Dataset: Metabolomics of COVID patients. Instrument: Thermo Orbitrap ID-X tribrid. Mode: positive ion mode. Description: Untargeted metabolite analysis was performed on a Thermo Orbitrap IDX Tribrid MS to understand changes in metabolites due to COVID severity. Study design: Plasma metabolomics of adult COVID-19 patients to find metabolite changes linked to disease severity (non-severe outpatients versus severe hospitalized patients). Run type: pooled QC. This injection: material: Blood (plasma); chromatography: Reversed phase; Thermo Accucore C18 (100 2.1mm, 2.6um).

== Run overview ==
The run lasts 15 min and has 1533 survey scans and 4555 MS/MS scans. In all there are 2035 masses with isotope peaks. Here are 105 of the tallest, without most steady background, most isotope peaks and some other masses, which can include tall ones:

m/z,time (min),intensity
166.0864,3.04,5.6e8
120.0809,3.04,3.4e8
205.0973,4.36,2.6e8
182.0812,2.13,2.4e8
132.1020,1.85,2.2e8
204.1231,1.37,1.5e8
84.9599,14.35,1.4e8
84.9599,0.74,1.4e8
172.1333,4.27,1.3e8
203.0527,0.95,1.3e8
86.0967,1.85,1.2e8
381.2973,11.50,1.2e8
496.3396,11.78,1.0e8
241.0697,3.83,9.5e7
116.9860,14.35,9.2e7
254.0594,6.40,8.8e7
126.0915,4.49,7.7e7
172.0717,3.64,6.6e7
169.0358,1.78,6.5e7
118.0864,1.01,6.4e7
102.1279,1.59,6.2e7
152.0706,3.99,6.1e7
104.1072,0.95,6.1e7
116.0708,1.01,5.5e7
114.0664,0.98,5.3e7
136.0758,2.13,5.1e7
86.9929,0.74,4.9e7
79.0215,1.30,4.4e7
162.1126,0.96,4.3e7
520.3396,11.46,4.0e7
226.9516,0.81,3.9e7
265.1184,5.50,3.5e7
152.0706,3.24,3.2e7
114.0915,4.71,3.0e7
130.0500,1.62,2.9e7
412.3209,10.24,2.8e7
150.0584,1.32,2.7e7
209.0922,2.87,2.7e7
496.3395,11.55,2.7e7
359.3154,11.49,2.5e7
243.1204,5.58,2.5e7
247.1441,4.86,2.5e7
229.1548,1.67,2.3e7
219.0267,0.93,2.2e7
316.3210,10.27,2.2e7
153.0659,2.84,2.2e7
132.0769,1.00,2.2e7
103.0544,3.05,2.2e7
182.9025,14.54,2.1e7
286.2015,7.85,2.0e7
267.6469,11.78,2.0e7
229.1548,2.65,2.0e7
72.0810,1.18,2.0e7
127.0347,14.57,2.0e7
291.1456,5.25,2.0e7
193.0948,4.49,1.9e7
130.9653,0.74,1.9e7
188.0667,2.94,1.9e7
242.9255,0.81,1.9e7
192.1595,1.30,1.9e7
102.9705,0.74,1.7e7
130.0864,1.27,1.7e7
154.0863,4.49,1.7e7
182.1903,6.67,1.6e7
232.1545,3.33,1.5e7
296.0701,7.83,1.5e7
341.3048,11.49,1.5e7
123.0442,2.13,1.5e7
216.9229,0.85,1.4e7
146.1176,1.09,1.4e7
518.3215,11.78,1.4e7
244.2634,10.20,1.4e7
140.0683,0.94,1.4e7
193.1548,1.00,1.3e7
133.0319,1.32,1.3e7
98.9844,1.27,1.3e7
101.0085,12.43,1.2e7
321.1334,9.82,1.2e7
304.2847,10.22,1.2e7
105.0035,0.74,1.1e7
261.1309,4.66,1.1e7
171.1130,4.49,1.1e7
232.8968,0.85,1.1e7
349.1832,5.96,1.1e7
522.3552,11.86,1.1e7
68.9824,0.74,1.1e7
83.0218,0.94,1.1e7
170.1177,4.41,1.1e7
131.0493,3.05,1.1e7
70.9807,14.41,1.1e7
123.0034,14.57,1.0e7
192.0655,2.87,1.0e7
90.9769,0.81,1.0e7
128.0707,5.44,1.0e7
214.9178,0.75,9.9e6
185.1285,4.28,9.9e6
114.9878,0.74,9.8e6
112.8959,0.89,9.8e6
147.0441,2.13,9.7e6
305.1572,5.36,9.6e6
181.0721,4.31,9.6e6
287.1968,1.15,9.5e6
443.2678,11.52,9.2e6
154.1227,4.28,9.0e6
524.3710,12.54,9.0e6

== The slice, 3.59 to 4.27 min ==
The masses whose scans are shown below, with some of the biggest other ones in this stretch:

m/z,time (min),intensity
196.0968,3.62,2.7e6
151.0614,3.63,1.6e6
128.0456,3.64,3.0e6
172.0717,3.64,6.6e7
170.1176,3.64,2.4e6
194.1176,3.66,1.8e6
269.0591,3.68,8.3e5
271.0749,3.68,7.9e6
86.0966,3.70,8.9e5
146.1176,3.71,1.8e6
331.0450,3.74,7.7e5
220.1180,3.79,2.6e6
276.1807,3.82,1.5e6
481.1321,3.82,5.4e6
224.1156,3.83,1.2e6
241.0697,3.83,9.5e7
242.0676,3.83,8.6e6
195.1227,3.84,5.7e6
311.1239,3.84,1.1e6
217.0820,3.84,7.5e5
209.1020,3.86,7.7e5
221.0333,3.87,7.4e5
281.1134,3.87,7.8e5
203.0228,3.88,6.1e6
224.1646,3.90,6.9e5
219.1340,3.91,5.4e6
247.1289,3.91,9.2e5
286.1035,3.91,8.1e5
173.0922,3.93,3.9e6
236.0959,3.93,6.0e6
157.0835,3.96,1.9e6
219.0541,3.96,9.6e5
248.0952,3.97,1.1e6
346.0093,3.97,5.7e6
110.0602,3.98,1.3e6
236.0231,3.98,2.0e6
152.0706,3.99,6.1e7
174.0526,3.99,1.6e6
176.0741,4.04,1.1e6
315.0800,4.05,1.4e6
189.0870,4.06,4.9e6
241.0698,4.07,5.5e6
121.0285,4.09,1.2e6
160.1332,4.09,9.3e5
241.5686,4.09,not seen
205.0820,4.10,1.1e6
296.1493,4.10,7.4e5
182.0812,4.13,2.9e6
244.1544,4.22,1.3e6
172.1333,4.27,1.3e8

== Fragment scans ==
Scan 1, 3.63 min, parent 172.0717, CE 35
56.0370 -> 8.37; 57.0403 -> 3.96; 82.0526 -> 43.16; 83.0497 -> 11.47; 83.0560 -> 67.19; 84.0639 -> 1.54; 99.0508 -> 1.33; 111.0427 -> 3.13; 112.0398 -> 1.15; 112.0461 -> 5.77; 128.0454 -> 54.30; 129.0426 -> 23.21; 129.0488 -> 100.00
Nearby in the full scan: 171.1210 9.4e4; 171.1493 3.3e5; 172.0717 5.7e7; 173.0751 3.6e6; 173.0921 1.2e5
Ion formula C6H10N3O3+; adduct and structure open. Some main peaks are unassigned, so the spectrum may be mixed.

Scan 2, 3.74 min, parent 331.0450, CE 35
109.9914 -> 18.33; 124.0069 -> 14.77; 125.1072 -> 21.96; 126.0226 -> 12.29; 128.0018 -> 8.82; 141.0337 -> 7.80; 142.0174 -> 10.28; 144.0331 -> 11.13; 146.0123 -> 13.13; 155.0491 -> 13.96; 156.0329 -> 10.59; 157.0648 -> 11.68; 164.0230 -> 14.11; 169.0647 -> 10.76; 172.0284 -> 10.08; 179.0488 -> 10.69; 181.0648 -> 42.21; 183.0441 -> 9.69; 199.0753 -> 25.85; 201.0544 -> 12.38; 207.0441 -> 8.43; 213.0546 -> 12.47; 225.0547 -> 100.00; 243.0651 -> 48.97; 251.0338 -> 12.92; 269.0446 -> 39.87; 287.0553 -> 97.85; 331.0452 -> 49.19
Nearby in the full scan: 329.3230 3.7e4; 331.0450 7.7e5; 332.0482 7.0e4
Likely calcium adduct ion: CaC10H15N2O8+.

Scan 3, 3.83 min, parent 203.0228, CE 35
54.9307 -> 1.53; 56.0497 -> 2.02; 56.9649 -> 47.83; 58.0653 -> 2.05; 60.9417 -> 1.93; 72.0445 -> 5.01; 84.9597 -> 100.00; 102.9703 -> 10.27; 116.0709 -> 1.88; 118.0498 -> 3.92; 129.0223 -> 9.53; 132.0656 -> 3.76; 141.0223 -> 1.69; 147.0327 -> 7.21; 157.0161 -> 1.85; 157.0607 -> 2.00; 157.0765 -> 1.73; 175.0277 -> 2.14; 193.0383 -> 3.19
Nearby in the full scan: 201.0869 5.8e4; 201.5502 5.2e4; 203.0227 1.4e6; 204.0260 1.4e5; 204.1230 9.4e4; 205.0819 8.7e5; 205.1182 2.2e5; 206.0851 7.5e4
Likely calcium adduct ion: CaC6H11O5+. This scan alone may not settle the call.

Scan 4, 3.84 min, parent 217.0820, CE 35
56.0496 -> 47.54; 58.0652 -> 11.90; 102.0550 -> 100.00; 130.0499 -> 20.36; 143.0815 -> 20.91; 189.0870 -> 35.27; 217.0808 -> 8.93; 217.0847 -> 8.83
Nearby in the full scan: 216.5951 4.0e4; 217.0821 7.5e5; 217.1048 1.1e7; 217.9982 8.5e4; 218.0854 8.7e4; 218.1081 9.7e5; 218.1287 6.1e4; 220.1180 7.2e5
Likely formula C8H12N2O5 ([M+H]+, ion C8H13N2O5+). The spectrum may be mixed.
Ranked candidates: 2-[4-(carboxymethyl)-3-oxopiperazin-1-yl]acetic acid, O=C(O)CN1CCN(CC(=O)O)C(=O)C1 as [M+H]+: 0.29; Ethylenediaminetriacetic acid, O=C(O)CNCCN(CC(=O)O)CC(=O)O as [M+H-H2O]+: 0.18; not listed: 0.53
Fragment ions: 217.0847 = C8H13N2O5+ (precursor); 217.0808 = C8H13N2O5+ (precursor); 189.0870 = C7H13N2O4+ (CO lost); 143.0815 = C6H11N2O2+ (C2H2O3 lost); 130.0499 = C5H8NO3+ (C3H5NO2 lost); 102.0550 = C4H8NO2+ (C4H5NO3 lost); 58.0652 = C3H8N+ (C5H5NO5 lost); 56.0496 = C3H6N+ (C5H7NO5 lost)

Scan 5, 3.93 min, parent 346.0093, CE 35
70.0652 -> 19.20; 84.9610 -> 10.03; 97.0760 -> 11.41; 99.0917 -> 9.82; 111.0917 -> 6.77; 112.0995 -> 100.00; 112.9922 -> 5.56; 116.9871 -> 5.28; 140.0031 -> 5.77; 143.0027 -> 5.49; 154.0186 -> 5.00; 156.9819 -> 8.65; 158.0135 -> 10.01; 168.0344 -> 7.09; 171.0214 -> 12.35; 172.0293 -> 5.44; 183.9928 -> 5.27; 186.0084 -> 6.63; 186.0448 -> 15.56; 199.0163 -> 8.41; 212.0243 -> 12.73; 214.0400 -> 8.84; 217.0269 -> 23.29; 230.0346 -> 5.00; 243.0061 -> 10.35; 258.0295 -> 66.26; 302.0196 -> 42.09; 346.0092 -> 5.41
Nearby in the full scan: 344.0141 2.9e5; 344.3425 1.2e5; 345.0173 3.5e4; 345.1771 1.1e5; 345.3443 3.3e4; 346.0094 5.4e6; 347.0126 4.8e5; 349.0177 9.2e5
Mass differences fit CO2 to 302.0196. Small ions: 111.0917 C6H11N2+, 99.0917 C5H11N2+, 97.0760 C5H9N2+, 70.0652 C4H8N+. Commonly read as 70.0652 (proline immonium), though other structures fit.

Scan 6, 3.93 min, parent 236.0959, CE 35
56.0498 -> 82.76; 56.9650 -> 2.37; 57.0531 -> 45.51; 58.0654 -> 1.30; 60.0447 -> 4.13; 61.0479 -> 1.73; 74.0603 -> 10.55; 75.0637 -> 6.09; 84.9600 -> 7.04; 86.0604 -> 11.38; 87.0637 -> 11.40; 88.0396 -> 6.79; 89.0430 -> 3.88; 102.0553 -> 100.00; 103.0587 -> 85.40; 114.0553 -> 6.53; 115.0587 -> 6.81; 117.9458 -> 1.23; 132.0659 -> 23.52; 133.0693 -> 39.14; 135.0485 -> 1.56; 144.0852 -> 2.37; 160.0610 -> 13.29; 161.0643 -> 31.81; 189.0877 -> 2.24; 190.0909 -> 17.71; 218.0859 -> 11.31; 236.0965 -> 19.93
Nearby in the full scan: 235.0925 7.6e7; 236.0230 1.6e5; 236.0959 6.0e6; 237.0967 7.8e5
Ion formula C8H15N2O6+; adduct and structure open. The selected precursor is its M+1 isotope peak.

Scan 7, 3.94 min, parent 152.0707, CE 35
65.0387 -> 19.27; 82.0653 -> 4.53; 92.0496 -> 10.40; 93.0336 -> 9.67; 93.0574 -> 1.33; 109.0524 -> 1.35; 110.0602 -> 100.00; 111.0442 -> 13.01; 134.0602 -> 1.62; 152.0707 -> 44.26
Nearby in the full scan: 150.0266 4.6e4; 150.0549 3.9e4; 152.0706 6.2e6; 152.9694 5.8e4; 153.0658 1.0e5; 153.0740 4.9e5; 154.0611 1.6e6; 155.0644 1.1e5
Best structure, with high confidence: Acetaminophen, CC(=O)Nc1ccc(O)cc1 (C8H9NO2, [M+H]+).
Ranked candidates for C8H9NO2 [M+H]+: Acetaminophen, CC(=O)Nc1ccc(O)cc1: 0.91; not listed: 0.09
Fragment ions: 152.0707 = C8H10NO2+ (precursor); 111.0442 = C6H7O2+ (C2H3N lost); 110.0602 = C6H8NO+ (C2H2O lost); 93.0336 = C6H5O+ (piece *c1ccc(O)cc1); 92.0496 = C6H6N+ (C2H4O2 lost); 82.0653 = C5H8N+ (C3H2O2 lost); 65.0387 = C5H5+ (C3H5NO2 lost)

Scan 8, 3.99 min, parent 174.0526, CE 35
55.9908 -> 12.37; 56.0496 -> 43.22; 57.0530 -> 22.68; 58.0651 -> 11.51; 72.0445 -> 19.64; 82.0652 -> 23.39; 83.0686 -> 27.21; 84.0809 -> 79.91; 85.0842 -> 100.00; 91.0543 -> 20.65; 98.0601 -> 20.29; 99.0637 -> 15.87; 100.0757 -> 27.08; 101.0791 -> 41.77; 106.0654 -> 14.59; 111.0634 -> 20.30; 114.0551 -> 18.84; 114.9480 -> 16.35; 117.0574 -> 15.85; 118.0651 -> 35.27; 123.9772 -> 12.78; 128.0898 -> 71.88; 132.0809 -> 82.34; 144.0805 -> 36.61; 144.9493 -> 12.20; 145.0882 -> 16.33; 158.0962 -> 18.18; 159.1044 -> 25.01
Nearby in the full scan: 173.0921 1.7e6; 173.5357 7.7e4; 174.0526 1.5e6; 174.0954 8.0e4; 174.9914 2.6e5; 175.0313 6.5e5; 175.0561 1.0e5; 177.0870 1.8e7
Comes out with scan 7, and together they fit one molecule, C8H9NO2, as [M+H]+ there and [M+Na]+ here. That would make the ion C8H9NNaO2+.

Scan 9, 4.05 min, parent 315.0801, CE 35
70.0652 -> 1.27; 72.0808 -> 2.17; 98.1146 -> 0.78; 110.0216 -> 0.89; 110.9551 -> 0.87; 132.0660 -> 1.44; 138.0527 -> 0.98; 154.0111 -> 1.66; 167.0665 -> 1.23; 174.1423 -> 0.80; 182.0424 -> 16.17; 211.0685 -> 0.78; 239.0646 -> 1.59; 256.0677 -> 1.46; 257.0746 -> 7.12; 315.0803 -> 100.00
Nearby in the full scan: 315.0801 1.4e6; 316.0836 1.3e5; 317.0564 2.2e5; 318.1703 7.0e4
[M+Na]+ of EDTA (C10H16N2O8); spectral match. O=C(O)CN(CCN(CC(=O)O)CC(=O)O)CC(=O)O.
Fragment ions: 315.0803 = C10H16N2NaO8+ (precursor); 257.0746 = C8H14N2NaO6+ (C2H2O2 lost); 239.0646 = C8H12N2NaO5+ (C2H4O3 lost); 182.0424 = C6H9NNaO4+ (C4H7NO4 lost); 154.0111 = C4H5NNaO4+ (C6H11NO4 lost); 138.0527 = C5H9NNaO2+ (C5H7NO6 lost); 72.0808 = C4H10N+

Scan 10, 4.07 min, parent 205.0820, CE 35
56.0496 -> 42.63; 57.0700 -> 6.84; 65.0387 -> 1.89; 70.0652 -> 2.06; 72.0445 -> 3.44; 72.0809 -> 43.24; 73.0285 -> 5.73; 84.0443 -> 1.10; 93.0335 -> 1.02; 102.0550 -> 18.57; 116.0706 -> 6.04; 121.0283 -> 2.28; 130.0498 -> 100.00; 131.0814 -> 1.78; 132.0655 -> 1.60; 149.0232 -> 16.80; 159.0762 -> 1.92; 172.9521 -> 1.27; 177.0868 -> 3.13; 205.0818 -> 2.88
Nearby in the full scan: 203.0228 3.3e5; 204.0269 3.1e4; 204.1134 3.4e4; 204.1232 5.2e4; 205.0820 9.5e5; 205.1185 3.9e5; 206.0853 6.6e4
Likely formula C7H12N2O5 ([M+H]+, ion C7H13N2O5+). Class: Carboxylic acids and derivatives.
Ranked candidates for C7H12N2O5 [M+H]+: O=CN(CCNCC(=O)O)CC(=O)O (in silico): 0.18; glycyl-glutamate, NCC(=O)NC(CCC(=O)O)C(=O)O: 0.04; not listed: 0.78
Fragment ions: 205.0818 = C7H13N2O5+ (precursor); 130.0498 = C5H8NO3+ (C2H5NO2 lost); 116.0706 = C5H10NO2+ (C2H3NO3 lost); 102.0550 = C4H8NO2+ (C3H5NO3 lost); 73.0285 = C3H5O2+ (C4H8N2O3 lost); 72.0809 = C4H10N+ (C3H3NO5 lost); 57.0700 = C4H9+ (C3H4N2O5 lost); 56.0496 = C3H6N+ (C4H7NO5 lost)

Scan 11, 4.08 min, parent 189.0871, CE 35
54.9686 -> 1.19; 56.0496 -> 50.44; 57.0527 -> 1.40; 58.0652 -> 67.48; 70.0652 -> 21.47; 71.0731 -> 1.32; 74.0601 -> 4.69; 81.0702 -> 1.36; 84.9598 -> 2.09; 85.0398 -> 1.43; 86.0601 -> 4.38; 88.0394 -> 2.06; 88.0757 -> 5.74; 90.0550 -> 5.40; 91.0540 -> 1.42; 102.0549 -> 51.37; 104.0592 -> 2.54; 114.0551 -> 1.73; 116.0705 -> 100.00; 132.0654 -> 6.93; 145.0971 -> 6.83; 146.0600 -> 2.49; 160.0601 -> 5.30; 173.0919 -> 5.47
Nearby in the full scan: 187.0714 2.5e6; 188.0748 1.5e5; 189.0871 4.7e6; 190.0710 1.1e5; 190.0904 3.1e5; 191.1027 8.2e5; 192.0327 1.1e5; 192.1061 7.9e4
Ion formula C7H13N2O4+; adduct and structure open. Class: Carboxylic acids and derivatives.
Fragment ions: 160.0601 = C6H10NO4+ (CH3N lost); 145.0971 = C6H13N2O2+ (CO2 lost); 132.0654 = C5H10NO3+ (C2H3NO lost); 116.0705 = C5H10NO2+ (C2H3NO2 lost); 102.0549 = C4H8NO2+ (C3H5NO2 lost); 90.0550 = C3H8NO2+ (C4H5NO2 lost); 88.0757 = C4H10NO+ (C3H3NO3 lost); 86.0601 = C4H8NO+ (C3H5NO3 lost); 74.0601 = C3H8NO+ (C4H5NO3 lost); 70.0652 = C4H8N+ (C3H5NO4 lost); 58.0652 = C3H8N+ (C4H5NO4 lost); 56.0496 = C3H6N+ (C4H7NO4 lost)

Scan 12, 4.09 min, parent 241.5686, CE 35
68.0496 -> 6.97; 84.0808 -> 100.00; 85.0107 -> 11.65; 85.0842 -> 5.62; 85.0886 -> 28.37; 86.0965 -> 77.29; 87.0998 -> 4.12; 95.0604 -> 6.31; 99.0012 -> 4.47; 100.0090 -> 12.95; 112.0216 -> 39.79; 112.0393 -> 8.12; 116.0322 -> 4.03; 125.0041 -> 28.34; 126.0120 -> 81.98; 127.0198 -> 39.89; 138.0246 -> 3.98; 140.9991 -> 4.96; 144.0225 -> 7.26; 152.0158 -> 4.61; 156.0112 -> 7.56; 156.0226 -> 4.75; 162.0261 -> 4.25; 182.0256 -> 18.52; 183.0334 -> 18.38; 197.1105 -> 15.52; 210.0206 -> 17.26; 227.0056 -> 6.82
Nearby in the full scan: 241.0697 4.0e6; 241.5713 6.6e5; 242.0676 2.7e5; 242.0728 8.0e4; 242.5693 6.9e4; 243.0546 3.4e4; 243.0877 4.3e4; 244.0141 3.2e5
No confident match or formula. The spectrum may be mixed.

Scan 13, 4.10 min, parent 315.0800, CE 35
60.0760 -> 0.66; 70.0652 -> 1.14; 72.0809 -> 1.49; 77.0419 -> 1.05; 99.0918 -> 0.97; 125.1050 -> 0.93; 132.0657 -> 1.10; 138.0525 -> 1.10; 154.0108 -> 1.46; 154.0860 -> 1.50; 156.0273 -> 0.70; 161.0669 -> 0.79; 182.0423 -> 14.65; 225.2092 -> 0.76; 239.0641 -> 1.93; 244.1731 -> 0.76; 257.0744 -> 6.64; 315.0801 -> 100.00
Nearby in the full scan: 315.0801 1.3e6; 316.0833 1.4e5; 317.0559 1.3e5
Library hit: EDTA; C10H16N2O8; [M+Na]+; O=C(O)CN(CCN(CC(=O)O)CC(=O)O)CC(=O)O. Class: Carboxylic acids and derivatives.
Fragment ions: 315.0801 = C10H16N2NaO8+ (precursor); 257.0744 = C8H14N2NaO6+ (C2H2O2 lost); 239.0641 = C8H12N2NaO5+ (C2H4O3 lost); 182.0423 = C6H9NNaO4+ (C4H7NO4 lost); 156.0273 = C4H7NNaO4+ (C6H9NO4 lost); 154.0108 = C4H5NNaO4+ (C6H11NO4 lost); 138.0525 = C5H9NNaO2+ (C5H7NO6 lost); 72.0809 = C4H10N+

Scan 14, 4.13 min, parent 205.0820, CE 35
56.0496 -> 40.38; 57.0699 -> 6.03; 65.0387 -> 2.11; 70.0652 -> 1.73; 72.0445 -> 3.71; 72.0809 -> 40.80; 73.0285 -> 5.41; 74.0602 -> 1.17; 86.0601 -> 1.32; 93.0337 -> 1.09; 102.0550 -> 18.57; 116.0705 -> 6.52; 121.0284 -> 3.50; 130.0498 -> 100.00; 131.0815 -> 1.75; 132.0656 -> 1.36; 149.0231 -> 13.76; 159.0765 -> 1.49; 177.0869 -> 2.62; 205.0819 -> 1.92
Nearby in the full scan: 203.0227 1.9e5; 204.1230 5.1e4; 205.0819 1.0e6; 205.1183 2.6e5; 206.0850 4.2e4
Likely formula C7H12N2O5 ([M+H]+, ion C7H13N2O5+).
Ranked candidates for C7H12N2O5 [M+H]+: O=CN(CCNCC(=O)O)CC(=O)O (in silico): 0.18; glycyl-glutamate, NCC(=O)NC(CCC(=O)O)C(=O)O: 0.04; not listed: 0.78
Fragment ions: 205.0819 = C7H13N2O5+ (precursor); 130.0498 = C5H8NO3+ (C2H5NO2 lost); 116.0705 = C5H10NO2+ (C2H3NO3 lost); 102.0550 = C4H8NO2+ (C3H5NO3 lost); 73.0285 = C3H5O2+ (C4H8N2O3 lost); 72.0809 = C4H10N+ (C3H3NO5 lost); 57.0699 = C4H9+ (C3H4N2O5 lost); 56.0496 = C3H6N+ (C4H7NO5 lost)

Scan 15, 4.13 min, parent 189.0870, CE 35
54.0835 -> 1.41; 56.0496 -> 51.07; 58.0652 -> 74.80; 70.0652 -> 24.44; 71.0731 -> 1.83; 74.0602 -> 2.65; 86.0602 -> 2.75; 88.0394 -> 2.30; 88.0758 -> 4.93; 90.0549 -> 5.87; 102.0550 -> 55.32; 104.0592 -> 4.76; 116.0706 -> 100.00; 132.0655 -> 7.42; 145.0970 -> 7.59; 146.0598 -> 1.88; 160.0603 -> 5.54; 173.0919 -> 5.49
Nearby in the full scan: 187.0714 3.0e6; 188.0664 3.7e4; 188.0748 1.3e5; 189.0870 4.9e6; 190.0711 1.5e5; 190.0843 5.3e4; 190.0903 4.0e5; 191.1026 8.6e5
Ion formula C7H13N2O4+; adduct and structure open. Class: Carboxylic acids and derivatives.
Fragment ions: 160.0603 = C6H10NO4+ (CH3N lost); 145.0970 = C6H13N2O2+ (CO2 lost); 132.0655 = C5H10NO3+ (C2H3NO lost); 116.0706 = C5H10NO2+ (C2H3NO2 lost); 102.0550 = C4H8NO2+ (C3H5NO2 lost); 90.0549 = C3H8NO2+ (C4H5NO2 lost); 88.0758 = C4H10NO+ (C3H3NO3 lost); 70.0652 = C4H8N+ (C3H5NO4 lost); 58.0652 = C3H8N+ (C4H5NO4 lost); 56.0496 = C3H6N+ (C4H7NO4 lost)

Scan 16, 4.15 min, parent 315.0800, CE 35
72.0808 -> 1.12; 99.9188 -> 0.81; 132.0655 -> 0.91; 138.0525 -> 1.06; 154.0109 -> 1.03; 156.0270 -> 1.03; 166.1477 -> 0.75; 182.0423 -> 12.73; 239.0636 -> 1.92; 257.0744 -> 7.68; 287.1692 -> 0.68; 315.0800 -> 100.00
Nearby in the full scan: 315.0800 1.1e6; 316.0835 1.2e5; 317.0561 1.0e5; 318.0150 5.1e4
Level 2: EDTA | C10H16N2O8 | [M+Na]+ | O=C(O)CN(CCN(CC(=O)O)CC(=O)O)CC(=O)O. Belongs to Carboxylic acids and derivatives.
Fragment ions: 315.0800 = C10H16N2NaO8+ (precursor); 257.0744 = C8H14N2NaO6+ (C2H2O2 lost); 239.0636 = C8H12N2NaO5+ (C2H4O3 lost); 182.0423 = C6H9NNaO4+ (C4H7NO4 lost); 156.0270 = C4H7NNaO4+ (C6H9NO4 lost); 154.0109 = C4H5NNaO4+ (C6H11NO4 lost); 138.0525 = C5H9NNaO2+ (C5H7NO6 lost); 72.0808 = C4H10N+

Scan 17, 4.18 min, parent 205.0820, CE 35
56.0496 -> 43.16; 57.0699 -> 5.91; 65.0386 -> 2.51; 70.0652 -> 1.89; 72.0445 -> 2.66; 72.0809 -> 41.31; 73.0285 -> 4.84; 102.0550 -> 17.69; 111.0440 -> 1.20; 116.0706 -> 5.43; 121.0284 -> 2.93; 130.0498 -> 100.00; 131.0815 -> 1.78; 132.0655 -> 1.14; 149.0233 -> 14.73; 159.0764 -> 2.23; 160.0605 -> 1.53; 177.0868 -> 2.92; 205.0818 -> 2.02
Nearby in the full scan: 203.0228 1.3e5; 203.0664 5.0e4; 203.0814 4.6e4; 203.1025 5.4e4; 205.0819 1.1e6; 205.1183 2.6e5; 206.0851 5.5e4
Likely formula C7H12N2O5 ([M+H]+, ion C7H13N2O5+). Class: Carboxylic acids and derivatives.
Ranked candidates for C7H12N2O5 [M+H]+: O=CN(CCNCC(=O)O)CC(=O)O (in silico): 0.18; glycyl-glutamate, NCC(=O)NC(CCC(=O)O)C(=O)O: 0.04; not listed: 0.78
Fragment ions: 205.0818 = C7H13N2O5+ (precursor); 130.0498 = C5H8NO3+ (C2H5NO2 lost); 116.0706 = C5H10NO2+ (C2H3NO3 lost); 102.0550 = C4H8NO2+ (C3H5NO3 lost); 73.0285 = C3H5O2+ (C4H8N2O3 lost); 72.0809 = C4H10N+ (C3H3NO5 lost); 57.0699 = C4H9+ (C3H4N2O5 lost); 56.0496 = C3H6N+ (C4H7NO5 lost)

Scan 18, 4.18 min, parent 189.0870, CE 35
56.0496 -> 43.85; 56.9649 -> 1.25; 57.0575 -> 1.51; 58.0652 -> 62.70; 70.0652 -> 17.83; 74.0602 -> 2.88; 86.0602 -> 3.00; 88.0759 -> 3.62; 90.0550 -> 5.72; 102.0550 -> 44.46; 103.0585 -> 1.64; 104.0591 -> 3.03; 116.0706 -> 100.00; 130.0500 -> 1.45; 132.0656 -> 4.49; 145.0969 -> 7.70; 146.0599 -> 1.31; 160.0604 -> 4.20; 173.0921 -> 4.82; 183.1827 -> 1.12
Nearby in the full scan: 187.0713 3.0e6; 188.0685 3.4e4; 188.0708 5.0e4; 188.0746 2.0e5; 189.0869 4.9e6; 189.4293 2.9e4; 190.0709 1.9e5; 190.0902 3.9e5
Ion formula C7H13N2O4+; adduct and structure open. Class: Carboxylic acids and derivatives.
Fragment ions: 160.0604 = C6H10NO4+ (CH3N lost); 145.0969 = C6H13N2O2+ (CO2 lost); 132.0656 = C5H10NO3+ (C2H3NO lost); 116.0706 = C5H10NO2+ (C2H3NO2 lost); 102.0550 = C4H8NO2+ (C3H5NO2 lost); 90.0550 = C3H8NO2+ (C4H5NO2 lost); 70.0652 = C4H8N+ (C3H5NO4 lost); 58.0652 = C3H8N+ (C4H5NO4 lost); 56.0496 = C3H6N+ (C4H7NO4 lost)

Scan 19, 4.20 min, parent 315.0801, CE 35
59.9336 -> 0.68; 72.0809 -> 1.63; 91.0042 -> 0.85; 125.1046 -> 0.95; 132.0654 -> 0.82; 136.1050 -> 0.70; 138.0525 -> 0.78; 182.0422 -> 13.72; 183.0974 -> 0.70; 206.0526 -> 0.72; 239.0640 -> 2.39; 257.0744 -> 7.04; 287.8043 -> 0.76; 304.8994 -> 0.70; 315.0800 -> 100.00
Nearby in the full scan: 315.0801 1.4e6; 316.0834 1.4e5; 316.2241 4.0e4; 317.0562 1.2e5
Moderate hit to EDTA, O=C(O)CN(CCN(CC(=O)O)CC(=O)O)CC(=O)O; C10H16N2O8 as [M+Na]+. The formula is firmer than the structure. Class: Organic acids and derivatives > Carboxylic acids and derivatives.
Fragment ions: 315.0800 = C10H16N2NaO8+ (precursor); 257.0744 = C8H14N2NaO6+ (C2H2O2 lost); 239.0640 = C8H12N2NaO5+ (C2H4O3 lost); 182.0422 = C6H9NNaO4+ (C4H7NO4 lost); 138.0525 = C5H9NNaO2+ (C5H7NO6 lost); 72.0809 = C4H10N+

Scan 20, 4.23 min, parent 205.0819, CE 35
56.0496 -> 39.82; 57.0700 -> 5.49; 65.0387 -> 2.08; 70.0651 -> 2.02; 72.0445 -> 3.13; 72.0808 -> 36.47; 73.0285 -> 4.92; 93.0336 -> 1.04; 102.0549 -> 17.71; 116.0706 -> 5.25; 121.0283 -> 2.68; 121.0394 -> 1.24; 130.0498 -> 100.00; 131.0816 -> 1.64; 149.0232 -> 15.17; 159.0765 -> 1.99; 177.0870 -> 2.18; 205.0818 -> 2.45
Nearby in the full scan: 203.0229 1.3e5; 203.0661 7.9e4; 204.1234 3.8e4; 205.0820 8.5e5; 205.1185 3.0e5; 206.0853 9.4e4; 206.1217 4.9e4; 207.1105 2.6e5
Likely formula C7H12N2O5 ([M+H]+, ion C7H13N2O5+). Class: Carboxylic acids and derivatives.
Ranked candidates for C7H12N2O5 [M+H]+: O=CN(CCNCC(=O)O)CC(=O)O (in silico): 0.18; glycyl-glutamate, NCC(=O)NC(CCC(=O)O)C(=O)O: 0.04; not listed: 0.78
Fragment ions: 205.0818 = C7H13N2O5+ (precursor); 130.0498 = C5H8NO3+ (C2H5NO2 lost); 116.0706 = C5H10NO2+ (C2H3NO3 lost); 102.0549 = C4H8NO2+ (C3H5NO3 lost); 73.0285 = C3H5O2+ (C4H8N2O3 lost); 72.0808 = C4H10N+ (C3H3NO5 lost); 57.0700 = C4H9+ (C3H4N2O5 lost); 56.0496 = C3H6N+ (C4H7NO5 lost)

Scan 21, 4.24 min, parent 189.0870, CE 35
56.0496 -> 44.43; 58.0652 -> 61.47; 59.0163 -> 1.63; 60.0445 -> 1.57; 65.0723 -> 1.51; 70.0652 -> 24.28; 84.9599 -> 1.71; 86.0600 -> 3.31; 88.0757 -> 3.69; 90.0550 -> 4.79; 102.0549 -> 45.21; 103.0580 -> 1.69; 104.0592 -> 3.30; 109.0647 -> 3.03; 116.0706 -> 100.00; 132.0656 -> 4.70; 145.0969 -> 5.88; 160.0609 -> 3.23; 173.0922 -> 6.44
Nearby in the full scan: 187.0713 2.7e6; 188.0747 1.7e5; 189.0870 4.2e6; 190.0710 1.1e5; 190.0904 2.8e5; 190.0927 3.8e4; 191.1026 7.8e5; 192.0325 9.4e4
Ion formula C7H13N2O4+; adduct and structure open. Class: Carboxylic acids and derivatives.
Fragment ions: 145.0969 = C6H13N2O2+ (CO2 lost); 132.0656 = C5H10NO3+ (C2H3NO lost); 116.0706 = C5H10NO2+ (C2H3NO2 lost); 102.0549 = C4H8NO2+ (C3H5NO2 lost); 90.0550 = C3H8NO2+ (C4H5NO2 lost); 70.0652 = C4H8N+ (C3H5NO4 lost); 58.0652 = C3H8N+ (C4H5NO4 lost); 56.0496 = C3H6N+ (C4H7NO4 lost)

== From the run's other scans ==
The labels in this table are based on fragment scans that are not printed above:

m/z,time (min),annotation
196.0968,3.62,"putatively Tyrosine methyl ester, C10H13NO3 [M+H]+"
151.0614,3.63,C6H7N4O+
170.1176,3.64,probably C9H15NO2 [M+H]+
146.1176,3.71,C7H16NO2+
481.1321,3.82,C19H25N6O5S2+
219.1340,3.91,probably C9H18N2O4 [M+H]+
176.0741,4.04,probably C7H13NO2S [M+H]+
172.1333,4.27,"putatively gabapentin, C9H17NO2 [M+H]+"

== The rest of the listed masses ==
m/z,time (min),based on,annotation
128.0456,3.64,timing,probably an in-source fragment of the molecule that gives 172.0717 (C6H10N3O3+)
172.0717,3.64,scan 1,probably C6H10N3O3+ (the spectrum may be mixed)
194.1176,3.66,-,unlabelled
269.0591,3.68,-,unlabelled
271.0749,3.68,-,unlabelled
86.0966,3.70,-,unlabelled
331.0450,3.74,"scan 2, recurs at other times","probably a calcium adduct ion (perhaps background, or a peak's tail)"
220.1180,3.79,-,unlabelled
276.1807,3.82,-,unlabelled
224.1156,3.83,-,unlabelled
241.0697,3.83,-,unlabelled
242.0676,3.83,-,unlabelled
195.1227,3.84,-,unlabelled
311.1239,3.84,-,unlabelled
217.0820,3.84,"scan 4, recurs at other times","probably C8H12N2O5 [M+H]+ (the spectrum may be mixed) (perhaps background, or a peak's tail)"
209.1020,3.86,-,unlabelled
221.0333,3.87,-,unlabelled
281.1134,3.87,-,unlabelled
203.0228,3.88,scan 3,probably a calcium adduct ion
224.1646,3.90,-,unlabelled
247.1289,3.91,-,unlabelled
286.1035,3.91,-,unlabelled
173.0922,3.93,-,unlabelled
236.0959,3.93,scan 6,perhaps an isotope peak of C8H15N2O6+
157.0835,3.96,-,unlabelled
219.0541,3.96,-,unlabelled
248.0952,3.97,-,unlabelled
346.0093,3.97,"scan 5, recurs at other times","unlabelled (perhaps background, or a peak's tail)"
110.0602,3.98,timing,probably an in-source fragment of the molecule that gives 152.0706 (Acetaminophen)
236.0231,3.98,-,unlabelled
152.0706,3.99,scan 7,"Acetaminophen, C8H9NO2 [M+H]+"
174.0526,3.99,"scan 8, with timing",probably [M+Na]+ of the molecule that gives 152.0706 (Acetaminophen)
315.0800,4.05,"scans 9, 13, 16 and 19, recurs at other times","putatively EDTA, C10H16N2O8 [M+Na]+, usually a lab contaminant (perhaps background, or a peak's tail)"
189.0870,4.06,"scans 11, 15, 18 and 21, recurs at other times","C7H13N2O4+ (perhaps background, or a peak's tail)"
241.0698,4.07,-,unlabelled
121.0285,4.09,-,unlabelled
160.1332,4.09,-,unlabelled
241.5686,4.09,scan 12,unlabelled
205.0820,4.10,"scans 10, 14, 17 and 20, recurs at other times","probably C7H12N2O5 [M+H]+ (perhaps background, or a peak's tail)"
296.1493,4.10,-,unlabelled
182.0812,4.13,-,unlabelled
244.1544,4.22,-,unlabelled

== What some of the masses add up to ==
- At 3.99 min, 3 masses probably come from one molecule, Acetaminophen (C8H9NO2): 152.0706 [M+H]+, 174.0526 [M+Na]+ and 110.0602 fragment.